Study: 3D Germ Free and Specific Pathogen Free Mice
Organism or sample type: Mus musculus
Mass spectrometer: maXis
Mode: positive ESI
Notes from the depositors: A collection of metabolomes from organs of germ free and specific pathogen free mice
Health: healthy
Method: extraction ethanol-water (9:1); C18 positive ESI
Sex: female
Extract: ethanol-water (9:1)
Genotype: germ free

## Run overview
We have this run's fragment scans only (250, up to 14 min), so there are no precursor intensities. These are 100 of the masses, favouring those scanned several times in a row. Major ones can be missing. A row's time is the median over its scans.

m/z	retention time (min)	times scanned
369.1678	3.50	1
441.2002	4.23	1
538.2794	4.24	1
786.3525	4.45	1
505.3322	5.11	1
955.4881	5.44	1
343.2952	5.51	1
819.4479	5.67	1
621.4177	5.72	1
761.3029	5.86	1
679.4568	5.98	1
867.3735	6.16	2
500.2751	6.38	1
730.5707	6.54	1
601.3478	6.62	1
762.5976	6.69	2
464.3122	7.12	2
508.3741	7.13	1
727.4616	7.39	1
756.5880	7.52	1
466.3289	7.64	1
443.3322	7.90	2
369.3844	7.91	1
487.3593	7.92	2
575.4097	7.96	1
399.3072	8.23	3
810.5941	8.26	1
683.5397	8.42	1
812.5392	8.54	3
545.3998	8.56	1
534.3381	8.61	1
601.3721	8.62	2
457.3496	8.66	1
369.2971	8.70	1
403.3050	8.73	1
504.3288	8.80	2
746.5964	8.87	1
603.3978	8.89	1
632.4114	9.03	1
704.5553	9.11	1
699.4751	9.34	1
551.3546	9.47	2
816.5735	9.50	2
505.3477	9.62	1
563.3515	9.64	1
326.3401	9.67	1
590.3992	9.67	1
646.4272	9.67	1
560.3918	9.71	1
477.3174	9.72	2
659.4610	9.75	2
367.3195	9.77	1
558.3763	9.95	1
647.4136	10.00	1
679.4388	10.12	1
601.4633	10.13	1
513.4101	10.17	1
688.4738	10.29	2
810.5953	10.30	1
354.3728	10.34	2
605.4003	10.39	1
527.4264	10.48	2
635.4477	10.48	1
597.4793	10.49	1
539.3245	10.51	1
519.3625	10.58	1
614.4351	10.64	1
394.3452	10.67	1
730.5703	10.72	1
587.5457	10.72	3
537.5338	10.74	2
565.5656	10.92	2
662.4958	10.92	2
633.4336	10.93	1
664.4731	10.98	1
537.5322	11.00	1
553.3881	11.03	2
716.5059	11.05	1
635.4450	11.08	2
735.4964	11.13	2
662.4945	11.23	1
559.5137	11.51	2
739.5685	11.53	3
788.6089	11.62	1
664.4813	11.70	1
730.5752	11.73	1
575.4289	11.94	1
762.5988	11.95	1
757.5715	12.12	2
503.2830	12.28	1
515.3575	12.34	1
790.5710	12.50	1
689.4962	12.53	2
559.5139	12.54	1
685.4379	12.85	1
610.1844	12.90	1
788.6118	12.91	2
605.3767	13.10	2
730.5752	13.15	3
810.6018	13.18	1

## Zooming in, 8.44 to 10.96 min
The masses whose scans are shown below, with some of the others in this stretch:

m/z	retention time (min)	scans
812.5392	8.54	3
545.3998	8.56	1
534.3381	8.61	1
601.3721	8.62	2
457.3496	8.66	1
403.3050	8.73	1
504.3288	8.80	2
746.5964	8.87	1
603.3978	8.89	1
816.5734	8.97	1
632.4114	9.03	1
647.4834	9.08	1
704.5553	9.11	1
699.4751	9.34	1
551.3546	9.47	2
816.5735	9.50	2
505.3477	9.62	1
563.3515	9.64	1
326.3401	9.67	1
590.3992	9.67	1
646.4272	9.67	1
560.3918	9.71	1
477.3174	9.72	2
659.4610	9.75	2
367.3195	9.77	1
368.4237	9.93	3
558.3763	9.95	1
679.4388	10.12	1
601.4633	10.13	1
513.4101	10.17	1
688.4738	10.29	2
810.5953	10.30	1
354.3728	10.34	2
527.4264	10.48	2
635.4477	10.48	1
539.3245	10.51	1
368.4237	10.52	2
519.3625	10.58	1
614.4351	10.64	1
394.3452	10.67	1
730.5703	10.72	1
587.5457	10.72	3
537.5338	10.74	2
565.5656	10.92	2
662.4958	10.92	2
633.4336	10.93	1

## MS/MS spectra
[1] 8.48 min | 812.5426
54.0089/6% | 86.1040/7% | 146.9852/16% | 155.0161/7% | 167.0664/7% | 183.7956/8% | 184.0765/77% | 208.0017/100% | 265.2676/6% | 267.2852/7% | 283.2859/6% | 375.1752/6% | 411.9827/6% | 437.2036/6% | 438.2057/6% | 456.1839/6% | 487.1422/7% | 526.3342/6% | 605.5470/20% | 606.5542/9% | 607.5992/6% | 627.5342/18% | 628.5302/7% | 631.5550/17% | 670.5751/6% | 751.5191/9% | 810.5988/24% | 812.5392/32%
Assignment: Best ion formula, uncertain: C44H79NO10P+. Class: Glycerophospholipids.
Peak assignments: m/z 812.5392 C44H79NO10P+ precursor | m/z 670.5751 C43H76NO4+ loss of CH3O6P | m/z 628.5302 C40H70NO4+ loss of C4H9O6P | m/z 627.5342 C41H71O4+ loss of C3H8NO6P | m/z 605.5470 C39H73O4+ | m/z 375.1752 C28H23O+ | m/z 184.0765 C12H10NO+

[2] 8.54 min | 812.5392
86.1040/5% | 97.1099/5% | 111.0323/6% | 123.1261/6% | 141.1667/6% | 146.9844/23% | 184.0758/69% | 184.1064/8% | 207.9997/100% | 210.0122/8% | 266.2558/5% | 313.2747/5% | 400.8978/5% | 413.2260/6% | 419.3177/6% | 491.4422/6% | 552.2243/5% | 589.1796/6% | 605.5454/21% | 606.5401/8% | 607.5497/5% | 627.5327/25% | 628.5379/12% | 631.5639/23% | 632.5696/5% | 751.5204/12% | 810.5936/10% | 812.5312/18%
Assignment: Tentatively the lipid PS 38:4 (C44H78NO10P, [M+H]+).
Peak assignments: m/z 631.5639 C41H75O4+ loss of C3H4NO6P | m/z 627.5327 C41H71O4+ loss of C3H8NO6P | m/z 313.2747 C19H37O3+ | m/z 207.9997 C5H7NO6P+ | m/z 184.0758 C12H10NO+ | m/z 146.9844 C4H4O4P+

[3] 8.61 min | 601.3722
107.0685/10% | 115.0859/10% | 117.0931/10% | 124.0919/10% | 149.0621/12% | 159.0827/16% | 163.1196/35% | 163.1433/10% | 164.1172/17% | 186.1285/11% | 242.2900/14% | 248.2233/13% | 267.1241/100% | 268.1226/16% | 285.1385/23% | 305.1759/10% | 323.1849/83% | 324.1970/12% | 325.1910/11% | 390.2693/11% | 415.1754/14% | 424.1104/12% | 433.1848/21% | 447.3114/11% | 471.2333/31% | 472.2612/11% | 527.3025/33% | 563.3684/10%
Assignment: C35H53O8+; most likely C35H52O8 as [M+H]+. No structure assigned. Class: Benzene and substituted derivatives. This scan alone may not settle the call.
Peak assignments: m/z 527.3025 C31H43O7+ loss of C4H10O | m/z 447.3114 C27H43O5+ loss of C8H10O3 | m/z 433.1848 C23H29O8+ loss of C12H24 | m/z 415.1754 C23H27O7+ loss of C12H26O | m/z 323.1849 C18H27O5+ | m/z 305.1759 C18H25O4+ | m/z 267.1241 C14H19O5+

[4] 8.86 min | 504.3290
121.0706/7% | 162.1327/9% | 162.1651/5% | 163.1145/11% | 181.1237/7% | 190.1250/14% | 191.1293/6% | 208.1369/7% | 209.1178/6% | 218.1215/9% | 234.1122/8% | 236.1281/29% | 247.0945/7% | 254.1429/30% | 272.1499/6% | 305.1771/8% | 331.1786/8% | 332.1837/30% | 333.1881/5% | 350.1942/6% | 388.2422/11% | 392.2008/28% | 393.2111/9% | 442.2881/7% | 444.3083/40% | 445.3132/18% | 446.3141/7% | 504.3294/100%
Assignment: Composition C27H47NNaO6+; not identified further. This scan alone may not settle the call.

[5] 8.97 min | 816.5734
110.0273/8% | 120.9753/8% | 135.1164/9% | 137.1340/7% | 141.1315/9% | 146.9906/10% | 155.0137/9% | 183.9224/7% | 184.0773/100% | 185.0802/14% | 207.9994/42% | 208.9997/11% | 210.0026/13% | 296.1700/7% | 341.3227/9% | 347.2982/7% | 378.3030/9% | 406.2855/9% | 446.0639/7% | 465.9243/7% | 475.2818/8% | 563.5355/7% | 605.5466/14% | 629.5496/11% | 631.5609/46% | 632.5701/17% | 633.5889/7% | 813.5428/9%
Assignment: Lipid: PS 38:2 (C44H82NO10P, [M+H]+).
Peak assignments: m/z 632.5701 C41H76O4+• | m/z 629.5496 C41H73O4+ loss of C3H10NO6P | m/z 605.5466 C39H73O4+ | m/z 475.2818 C24H44O7P+ | m/z 296.1700 C12H26NO7+ | m/z 208.9997 C9H6O4P+ | m/z 207.9994 C5H7NO6P+ | m/z 135.1164 C10H15+

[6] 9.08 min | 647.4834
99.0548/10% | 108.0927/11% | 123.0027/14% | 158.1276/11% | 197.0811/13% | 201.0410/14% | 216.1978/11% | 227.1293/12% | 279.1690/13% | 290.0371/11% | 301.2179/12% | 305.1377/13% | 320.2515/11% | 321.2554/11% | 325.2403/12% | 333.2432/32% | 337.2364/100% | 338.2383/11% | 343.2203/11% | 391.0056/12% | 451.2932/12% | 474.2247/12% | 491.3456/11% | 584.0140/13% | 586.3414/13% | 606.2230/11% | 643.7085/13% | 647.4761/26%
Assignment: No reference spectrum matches. Tentative formulas, best first: C34H67N2O9+, score 0.11. Small ions: 99.0548 C4H7N2O+.

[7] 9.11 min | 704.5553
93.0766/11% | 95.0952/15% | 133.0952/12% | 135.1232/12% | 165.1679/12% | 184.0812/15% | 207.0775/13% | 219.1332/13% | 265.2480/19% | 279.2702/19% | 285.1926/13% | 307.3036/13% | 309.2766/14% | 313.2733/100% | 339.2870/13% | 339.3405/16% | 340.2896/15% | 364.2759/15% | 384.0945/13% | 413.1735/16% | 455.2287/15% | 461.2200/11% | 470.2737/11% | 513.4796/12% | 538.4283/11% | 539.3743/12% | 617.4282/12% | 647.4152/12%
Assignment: Best ion formula, uncertain: C39H79NO7P+.

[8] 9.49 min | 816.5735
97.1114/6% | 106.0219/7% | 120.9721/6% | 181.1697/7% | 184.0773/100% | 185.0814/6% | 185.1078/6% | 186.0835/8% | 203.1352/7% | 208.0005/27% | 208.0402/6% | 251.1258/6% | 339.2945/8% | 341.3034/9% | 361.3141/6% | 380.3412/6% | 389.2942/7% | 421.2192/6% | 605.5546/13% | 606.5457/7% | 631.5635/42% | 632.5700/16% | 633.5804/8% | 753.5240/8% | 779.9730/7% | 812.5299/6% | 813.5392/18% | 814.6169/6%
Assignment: Composition C44H83NO10P+; not identified further.

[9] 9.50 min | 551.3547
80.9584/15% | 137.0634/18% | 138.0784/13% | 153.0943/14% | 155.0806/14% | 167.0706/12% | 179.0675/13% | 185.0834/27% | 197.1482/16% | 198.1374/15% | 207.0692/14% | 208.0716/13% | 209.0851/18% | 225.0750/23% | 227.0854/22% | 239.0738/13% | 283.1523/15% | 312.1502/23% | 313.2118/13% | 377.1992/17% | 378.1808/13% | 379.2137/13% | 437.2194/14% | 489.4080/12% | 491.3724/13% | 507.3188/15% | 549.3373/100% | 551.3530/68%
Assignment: Composition C29H52NaO8+; not identified further. This scan alone may not settle the call.

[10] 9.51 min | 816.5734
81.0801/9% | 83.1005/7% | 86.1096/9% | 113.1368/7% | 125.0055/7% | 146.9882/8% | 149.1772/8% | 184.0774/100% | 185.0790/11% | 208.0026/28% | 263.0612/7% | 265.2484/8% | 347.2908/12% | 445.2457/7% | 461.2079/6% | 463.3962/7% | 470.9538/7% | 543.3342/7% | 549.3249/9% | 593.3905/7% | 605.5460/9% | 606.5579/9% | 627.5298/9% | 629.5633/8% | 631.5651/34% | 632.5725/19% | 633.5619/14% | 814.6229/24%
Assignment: phosphatidylserine; PS 38:2; C44H82NO10P; [M+H]+.
Peak assignments: m/z 632.5725 C37H79NO4P+ loss of C7H4O6 | m/z 631.5651 C41H75O4+ loss of C3H8NO6P | m/z 629.5633 C38H78O4P+ loss of C6H5NO6

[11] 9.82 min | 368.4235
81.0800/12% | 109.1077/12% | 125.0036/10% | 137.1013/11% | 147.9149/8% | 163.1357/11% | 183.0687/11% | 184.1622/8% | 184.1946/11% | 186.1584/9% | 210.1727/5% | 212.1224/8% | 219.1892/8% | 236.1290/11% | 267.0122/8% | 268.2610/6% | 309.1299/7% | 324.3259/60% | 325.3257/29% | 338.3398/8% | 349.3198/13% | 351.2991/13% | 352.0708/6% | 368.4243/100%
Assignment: Best ion formula, uncertain: C25H54N+. This scan alone may not settle the call. Some main peaks are unassigned, so the spectrum may be mixed.

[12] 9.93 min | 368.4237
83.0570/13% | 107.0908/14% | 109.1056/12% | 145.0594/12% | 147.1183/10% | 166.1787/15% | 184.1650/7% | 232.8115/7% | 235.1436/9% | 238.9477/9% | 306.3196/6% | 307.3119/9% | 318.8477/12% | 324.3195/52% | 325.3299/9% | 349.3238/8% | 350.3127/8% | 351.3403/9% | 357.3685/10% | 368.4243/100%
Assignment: Best ion formula, uncertain: C25H54N+. This scan alone may not settle the call. Some main peaks are unassigned, so the spectrum may be mixed.

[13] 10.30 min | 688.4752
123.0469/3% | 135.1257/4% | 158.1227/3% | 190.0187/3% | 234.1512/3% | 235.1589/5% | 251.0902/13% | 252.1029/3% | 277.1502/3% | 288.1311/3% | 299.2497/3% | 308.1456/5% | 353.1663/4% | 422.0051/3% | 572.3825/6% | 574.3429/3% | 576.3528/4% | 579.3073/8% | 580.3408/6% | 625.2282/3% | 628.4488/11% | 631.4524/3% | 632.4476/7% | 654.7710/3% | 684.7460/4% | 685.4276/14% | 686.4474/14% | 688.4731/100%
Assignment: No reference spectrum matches. No confident formula.

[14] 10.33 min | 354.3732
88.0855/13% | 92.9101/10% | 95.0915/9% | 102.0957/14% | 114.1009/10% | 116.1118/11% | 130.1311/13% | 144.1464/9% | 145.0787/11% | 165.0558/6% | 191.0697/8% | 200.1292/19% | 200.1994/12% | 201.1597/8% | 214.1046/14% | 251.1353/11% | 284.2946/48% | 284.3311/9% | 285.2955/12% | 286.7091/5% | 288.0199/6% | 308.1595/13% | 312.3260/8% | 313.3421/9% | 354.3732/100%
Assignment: C23H48NO+; most likely C23H47NO as [M+H]+. No structure assigned.

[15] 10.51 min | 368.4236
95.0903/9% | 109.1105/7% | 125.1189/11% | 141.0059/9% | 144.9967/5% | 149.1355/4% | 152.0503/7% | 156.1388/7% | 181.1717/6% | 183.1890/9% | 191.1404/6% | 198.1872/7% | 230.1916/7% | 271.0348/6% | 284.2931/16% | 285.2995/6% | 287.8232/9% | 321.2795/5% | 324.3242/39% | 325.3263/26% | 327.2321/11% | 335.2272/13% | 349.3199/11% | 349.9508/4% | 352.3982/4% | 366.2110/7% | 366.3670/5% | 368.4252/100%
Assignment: Best ion formula, uncertain: C25H54N+. This scan alone may not settle the call. Some main peaks are unassigned, so the spectrum may be mixed.

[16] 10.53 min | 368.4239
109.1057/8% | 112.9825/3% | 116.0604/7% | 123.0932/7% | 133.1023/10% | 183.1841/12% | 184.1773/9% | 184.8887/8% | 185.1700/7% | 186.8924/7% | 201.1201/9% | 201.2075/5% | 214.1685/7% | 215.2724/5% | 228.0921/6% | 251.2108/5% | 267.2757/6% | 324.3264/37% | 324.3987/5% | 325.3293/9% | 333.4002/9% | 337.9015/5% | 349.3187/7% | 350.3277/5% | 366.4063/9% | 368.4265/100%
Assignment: Best ion formula, uncertain: C25H54N+. This scan alone may not settle the call.

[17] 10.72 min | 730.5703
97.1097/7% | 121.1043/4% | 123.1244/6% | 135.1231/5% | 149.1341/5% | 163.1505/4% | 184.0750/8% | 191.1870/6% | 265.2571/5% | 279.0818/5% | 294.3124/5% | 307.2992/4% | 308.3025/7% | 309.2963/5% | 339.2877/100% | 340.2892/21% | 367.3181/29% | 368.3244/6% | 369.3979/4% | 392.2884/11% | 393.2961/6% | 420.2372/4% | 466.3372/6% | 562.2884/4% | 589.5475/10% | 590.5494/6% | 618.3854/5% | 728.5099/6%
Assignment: Best ion formula, uncertain: C41H81NO7P+. Class: Glycerophospholipids.
Peak assignments: m/z 590.5494 C38H72NO3+ loss of C3H9O4P | m/z 339.2877 C21H39O3+ | m/z 184.0750 C12H10NO+

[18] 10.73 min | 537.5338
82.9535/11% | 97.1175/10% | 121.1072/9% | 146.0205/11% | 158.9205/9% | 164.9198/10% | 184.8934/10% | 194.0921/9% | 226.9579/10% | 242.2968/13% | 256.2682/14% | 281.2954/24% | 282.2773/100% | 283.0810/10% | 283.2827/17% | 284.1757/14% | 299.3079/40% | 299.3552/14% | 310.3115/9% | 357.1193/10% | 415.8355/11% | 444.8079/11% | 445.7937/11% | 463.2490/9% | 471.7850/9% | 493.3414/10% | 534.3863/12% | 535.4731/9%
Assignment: Best ion formula, uncertain: C34H69N2O2+.

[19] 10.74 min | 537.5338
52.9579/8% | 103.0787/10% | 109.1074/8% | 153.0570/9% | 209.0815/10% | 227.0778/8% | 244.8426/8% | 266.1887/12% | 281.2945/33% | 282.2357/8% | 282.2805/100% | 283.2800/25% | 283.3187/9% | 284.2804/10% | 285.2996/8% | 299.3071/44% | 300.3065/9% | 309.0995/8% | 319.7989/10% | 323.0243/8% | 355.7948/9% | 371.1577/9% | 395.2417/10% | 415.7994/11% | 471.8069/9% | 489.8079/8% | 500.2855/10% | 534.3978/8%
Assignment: C34H69N2O2+; most likely C34H68N2O2 as [M+H]+. No structure assigned. Class: Fatty Acyls.
Possible structures for C34H68N2O2 [M+H]+ (probability): N-[2-(hexadecanoylamino)ethyl]hexadecanamide, CCCCCCCCCCCCCCCC(=O)NCCNC(=O)CCCCCCCCCCCCCCC: 38% | 2-hexyl-N-[2-(2-hexyldecanoylamino)ethyl]decanamide, CCCCCCCCC(CCCCCC)C(=O)NCCNC(=O)C(CCCCCC)CCCCCCCC: 5% | other: 57%
Peak assignments: m/z 299.3071 C18H39N2O+ | m/z 282.2805 C18H36NO+ | m/z 281.2945 C18H37N2+

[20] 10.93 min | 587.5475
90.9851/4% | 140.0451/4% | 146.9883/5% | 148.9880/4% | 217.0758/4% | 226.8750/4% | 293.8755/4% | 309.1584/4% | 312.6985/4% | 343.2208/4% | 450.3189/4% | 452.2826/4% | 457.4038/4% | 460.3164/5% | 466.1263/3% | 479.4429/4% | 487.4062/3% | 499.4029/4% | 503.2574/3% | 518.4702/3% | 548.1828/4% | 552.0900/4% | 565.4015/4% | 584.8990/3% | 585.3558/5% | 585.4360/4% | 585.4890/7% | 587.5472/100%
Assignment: Best ion formula, uncertain: C36H72N2NaO2+. Another ion of the same compound would help confirm this.

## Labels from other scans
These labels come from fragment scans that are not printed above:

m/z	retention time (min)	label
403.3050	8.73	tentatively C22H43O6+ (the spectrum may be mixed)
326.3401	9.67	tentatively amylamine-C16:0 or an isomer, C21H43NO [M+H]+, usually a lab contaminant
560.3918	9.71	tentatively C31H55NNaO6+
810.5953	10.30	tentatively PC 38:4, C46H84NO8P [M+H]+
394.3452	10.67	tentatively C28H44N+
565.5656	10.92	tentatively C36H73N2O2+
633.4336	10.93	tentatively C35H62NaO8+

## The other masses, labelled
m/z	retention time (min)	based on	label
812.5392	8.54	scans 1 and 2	tentatively PS 38:4, C44H78NO10P [M+H]+
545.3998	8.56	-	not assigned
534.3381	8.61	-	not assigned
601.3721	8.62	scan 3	probably C35H52O8 [M+H]+
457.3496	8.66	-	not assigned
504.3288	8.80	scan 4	probably C27H47NNaO6+
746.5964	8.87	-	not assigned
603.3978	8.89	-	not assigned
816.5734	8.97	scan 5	PS 38:2, C44H82NO10P [M+H]+
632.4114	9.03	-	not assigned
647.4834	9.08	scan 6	not assigned
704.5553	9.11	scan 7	tentatively C39H79NO7P+
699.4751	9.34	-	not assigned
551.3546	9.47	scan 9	probably C29H52NaO8+
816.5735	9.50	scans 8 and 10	PS 38:2, C44H82NO10P [M+H]+
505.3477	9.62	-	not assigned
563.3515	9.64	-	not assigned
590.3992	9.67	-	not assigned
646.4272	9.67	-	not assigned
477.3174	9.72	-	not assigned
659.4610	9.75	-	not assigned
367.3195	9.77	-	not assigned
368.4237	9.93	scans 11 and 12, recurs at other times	tentatively C25H54N+ (the spectrum may be mixed) (perhaps background, or a peak's tail)
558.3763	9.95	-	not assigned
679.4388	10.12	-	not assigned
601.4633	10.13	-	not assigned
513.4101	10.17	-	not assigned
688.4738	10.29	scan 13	not assigned
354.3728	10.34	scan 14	probably C23H47NO [M+H]+
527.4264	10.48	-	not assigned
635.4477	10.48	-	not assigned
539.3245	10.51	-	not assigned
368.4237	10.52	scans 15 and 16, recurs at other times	tentatively C25H54N+ (the spectrum may be mixed) (perhaps background, or a peak's tail)
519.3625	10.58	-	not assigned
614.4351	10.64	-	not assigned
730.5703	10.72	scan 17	tentatively C41H81NO7P+
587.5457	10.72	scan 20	tentatively C36H72N2NaO2+
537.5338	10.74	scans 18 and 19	probably C34H68N2O2 [M+H]+
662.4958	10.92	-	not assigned